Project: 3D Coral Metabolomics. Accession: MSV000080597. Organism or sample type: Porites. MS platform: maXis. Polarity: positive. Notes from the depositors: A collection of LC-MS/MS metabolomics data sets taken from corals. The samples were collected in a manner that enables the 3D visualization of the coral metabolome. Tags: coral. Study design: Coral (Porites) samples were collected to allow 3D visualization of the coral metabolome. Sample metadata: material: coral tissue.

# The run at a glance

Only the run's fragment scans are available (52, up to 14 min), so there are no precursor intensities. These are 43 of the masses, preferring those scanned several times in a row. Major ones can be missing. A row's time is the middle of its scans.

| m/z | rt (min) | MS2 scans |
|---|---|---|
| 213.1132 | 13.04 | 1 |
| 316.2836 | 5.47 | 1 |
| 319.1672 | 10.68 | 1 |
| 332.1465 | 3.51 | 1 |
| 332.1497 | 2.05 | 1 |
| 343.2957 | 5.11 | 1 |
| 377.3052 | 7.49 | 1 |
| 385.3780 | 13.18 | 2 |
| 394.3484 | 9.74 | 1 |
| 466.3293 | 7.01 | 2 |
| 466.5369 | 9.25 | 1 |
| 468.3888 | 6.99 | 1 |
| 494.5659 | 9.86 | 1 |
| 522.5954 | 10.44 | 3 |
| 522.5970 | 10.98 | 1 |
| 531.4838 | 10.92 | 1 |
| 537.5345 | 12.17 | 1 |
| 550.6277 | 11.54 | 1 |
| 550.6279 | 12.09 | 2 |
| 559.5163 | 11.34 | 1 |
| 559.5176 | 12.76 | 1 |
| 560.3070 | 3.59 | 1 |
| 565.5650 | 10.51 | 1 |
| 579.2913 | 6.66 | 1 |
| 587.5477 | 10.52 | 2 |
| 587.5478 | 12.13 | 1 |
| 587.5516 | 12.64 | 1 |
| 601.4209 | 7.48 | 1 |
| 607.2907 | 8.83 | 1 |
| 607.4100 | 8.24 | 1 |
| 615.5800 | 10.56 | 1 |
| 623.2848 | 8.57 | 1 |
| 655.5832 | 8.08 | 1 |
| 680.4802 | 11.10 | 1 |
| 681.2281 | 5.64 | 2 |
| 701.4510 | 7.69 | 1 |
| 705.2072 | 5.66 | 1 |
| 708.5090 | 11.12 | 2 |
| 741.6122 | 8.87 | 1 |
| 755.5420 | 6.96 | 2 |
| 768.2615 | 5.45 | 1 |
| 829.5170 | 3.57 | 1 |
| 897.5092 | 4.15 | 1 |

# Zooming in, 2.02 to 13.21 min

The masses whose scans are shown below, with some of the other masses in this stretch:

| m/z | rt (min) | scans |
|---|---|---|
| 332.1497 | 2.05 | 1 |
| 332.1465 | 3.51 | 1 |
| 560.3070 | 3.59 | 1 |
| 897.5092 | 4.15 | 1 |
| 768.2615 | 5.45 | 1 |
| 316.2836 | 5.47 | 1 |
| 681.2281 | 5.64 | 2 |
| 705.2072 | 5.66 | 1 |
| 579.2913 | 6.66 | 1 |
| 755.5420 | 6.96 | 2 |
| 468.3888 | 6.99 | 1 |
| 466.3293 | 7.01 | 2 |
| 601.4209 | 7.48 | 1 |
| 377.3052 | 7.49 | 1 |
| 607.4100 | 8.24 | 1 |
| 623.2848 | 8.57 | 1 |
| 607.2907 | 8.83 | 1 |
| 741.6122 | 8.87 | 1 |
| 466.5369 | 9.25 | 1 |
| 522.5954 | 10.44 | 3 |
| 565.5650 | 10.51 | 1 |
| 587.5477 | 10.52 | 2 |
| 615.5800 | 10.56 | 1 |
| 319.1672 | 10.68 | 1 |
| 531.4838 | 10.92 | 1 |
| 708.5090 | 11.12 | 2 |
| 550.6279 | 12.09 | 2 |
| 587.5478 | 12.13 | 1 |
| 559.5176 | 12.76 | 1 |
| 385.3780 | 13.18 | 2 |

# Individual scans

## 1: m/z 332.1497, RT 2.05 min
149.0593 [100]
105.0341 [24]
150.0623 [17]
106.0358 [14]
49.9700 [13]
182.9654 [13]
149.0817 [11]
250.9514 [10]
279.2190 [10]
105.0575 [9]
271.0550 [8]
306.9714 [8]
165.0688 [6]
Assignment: [M+NH4]+ of C18H18O5, probably Diethylene glycol dibenzoate, O=C(OCCOCCOC(=O)c1ccccc1)c1ccccc1. A better scan would help confirm this. Estimated probability 0.89.
Possible structures for C18H18O5 [M+NH4]+ (probability):
  0.89 Diethylene glycol dibenzoate, O=C(OCCOCCOC(=O)c1ccccc1)c1ccccc1
  0.11 none of these
Annotated peaks:
  105.0341 C7H5O+ benzoyl
  149.0593 C9H9O2+ (piece *CCOC(=O)c1ccccc1)
  149.0817 C6H13O4+
  165.0688 C13H9+

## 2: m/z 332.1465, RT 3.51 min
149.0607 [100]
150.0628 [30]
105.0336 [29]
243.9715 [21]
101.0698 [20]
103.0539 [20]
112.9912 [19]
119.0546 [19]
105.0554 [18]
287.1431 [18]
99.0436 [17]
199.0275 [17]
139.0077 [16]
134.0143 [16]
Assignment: Ion formula probably C18H22NO5+. A better scan would help confirm this.

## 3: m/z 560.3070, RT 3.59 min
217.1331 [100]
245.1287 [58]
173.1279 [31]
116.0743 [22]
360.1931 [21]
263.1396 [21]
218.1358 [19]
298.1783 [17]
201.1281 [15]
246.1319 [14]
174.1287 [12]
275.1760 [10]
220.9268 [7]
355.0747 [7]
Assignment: Ion formula probably C28H42N5O7+. Estimated probability 0.59.
Annotated peaks:
  173.1279 C8H17N2O2+
  201.1281 C14H17O+
  217.1331 C13H17N2O+
  245.1287 C14H17N2O2+
  263.1396 C14H19N2O3+
  275.1760 C16H23N2O2+
  360.1931 C19H26N3O4+

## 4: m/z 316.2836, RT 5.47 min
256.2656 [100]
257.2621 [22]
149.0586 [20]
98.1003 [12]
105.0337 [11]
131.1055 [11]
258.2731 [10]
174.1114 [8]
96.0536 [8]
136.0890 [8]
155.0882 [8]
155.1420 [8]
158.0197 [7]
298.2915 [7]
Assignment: Ion formula probably C18H38NO3+. Estimated probability 0.87.
Annotated peaks:
  131.1055 C7H15O2+
  155.1420 C10H19O+
  174.1114 C8H16NO3+
  256.2656 C16H34NO+ (loss of C2H4O2)

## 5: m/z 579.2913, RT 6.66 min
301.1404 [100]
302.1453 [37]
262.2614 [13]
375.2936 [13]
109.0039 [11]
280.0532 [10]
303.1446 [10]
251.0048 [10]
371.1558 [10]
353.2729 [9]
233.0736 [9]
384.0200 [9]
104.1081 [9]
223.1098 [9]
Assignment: Ion formula probably C32H44NaO8+. A better scan would help confirm this. Estimated probability 0.72.
Annotated peaks:
  223.1098 C14H16NaO+
  301.1404 C16H22NaO4+

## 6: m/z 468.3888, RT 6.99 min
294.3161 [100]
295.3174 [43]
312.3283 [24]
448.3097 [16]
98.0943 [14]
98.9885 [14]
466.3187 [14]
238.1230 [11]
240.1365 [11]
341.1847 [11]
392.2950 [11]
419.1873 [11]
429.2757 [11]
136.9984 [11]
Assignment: Ion formula probably C24H54NO7+. This spectrum alone may not be enough to confirm it. Some main peaks are unassigned, so the spectrum may be mixed.

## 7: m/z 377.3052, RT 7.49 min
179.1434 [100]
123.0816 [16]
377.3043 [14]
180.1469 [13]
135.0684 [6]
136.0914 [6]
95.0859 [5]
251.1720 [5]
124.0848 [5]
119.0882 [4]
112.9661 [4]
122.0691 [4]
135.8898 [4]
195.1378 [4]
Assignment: Likely formula C24H40O3 ([M+H]+, ion C24H41O3+). Estimated probability 0.79.
Annotated peaks:
  95.0859 C7H11+
  123.0816 C8H11O+
  179.1434 C12H19O+
  195.1378 C12H19O2+
  377.3043 precursor

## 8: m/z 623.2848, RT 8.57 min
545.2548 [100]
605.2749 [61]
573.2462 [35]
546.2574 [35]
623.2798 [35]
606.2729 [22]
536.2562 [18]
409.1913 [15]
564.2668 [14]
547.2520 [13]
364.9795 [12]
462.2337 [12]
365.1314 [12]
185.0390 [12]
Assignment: Ion formula probably C36H39N4O6+. A better scan would help confirm this. Estimated probability 0.84.
Possible structures for C36H38N4O6 [M+H]+ (probability):
  0.14 C=CC1=C(C)c2cc3nc(c(CC(=O)OC)c4[nH]c(cc5[nH]c(cc1n2)c(C)c5CC)c(C)c4C(=O)O)C(C=CC(=O)OC)C3C
  0.05 COC(=O)CCC1=C(C)C2=NC1=CC1=NC(=CC3=NC(=Cc4[nH]c(c(=C(C)O)c4C)=C2)C(C(C)=O)=C3C)C(C)=C1CCC(=O)OC
  0.05 C=Cc1c(C)c2cc3nc(c(CC(=O)OC)c4nc(cc5[nH]c(cc1[nH]2)c(C)c5CC)C(C)=C4C(=O)OC)C(CCC(=O)O)=C3C
  0.05 C=Cc1c(C)c2cc3nc(c(CC(=O)OC)c4nc(cc5[nH]c(cc1[nH]2)c(C)c5CC)C(C)=C4C(=O)O)C(=CCC(=O)OC)C3C
  0.71 none of these
Annotated peaks:
  365.1314 C24H17N2O2+
  409.1913 C27H25N2O2+
  536.2562 C33H34N3O4+ (loss of C3H5NO2)
  545.2548 C34H33N4O3+ (loss of C2H6O3)
  573.2462 C35H33N4O4+
  605.2749 C36H37N4O5+ (loss of H2O)
  623.2798 precursor

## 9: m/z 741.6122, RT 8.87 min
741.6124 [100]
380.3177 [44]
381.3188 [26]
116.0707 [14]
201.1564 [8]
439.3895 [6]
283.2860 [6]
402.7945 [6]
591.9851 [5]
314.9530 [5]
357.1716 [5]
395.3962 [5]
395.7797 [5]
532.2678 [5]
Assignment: Fragments with one fitting formula: 116.0707 C5H10NO2+. No confident formula. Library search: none.

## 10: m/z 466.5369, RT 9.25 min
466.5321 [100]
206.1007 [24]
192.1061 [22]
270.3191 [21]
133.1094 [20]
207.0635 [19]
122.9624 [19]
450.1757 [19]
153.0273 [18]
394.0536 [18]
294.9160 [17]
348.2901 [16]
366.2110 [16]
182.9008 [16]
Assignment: Ion formula probably C32H68N+. A better scan would help confirm this. Some main peaks are unassigned, so the spectrum may be mixed.

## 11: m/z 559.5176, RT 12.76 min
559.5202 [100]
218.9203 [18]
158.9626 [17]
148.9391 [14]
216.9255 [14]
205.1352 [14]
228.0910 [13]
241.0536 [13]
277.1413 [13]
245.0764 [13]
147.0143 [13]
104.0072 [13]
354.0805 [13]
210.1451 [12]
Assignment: Ion formula probably C34H68N2NaO2+. Another ion of the same compound would help confirm this. Some main peaks are unassigned, so the spectrum may be mixed.

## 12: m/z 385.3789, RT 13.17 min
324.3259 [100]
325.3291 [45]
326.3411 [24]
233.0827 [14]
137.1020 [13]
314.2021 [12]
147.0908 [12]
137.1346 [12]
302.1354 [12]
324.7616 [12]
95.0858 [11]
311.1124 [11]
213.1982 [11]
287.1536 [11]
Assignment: Ion formula probably C23H49N2O2+.

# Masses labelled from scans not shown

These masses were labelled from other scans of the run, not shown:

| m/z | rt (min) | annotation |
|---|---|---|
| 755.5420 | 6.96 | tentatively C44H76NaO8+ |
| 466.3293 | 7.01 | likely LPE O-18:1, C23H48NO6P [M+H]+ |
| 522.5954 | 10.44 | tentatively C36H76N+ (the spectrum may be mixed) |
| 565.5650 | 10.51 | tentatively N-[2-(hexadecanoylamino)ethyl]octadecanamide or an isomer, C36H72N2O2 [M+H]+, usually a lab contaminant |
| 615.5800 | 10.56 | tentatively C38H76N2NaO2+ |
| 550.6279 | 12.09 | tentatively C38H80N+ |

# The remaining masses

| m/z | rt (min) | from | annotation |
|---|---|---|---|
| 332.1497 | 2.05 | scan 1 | likely Diethylene glycol dibenzoate, C18H18O5 [M+NH4]+, usually a lab contaminant |
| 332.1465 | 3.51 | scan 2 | tentatively C18H22NO5+ |
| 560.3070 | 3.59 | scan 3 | tentatively C28H42N5O7+ |
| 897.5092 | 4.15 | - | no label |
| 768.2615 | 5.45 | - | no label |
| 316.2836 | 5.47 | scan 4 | tentatively C18H38NO3+ |
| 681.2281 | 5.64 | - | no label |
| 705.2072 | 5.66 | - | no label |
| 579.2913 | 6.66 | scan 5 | tentatively C32H44NaO8+ |
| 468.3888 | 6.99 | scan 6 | tentatively C24H54NO7+ (the spectrum may be mixed) |
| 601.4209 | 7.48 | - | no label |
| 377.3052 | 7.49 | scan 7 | probably C24H40O3 [M+H]+ |
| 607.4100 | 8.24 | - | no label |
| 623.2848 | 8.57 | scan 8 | tentatively C36H39N4O6+ |
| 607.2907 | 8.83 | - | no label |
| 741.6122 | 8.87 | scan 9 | no label |
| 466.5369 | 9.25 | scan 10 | tentatively C32H68N+ (the spectrum may be mixed) |
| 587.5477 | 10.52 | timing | probably [M+Na]+ of the molecule that gives 565.5650 (tentatively N-[2-(hexadecanoylamino)ethyl]octadecanamide or an isomer), usually a lab contaminant |
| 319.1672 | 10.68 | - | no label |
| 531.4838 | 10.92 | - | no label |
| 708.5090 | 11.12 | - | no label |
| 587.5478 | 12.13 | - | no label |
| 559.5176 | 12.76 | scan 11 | tentatively C34H68N2NaO2+ (the spectrum may be mixed) |
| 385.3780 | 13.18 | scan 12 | tentatively C23H49N2O2+ |

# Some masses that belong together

- At 10.51 min, 2 masses probably come from one molecule, tentatively N-[2-(hexadecanoylamino)ethyl]octadecanamide or an isomer (C36H72N2O2), usually a lab contaminant: 565.5650 [M+H]+ and 587.5477 [M+Na]+.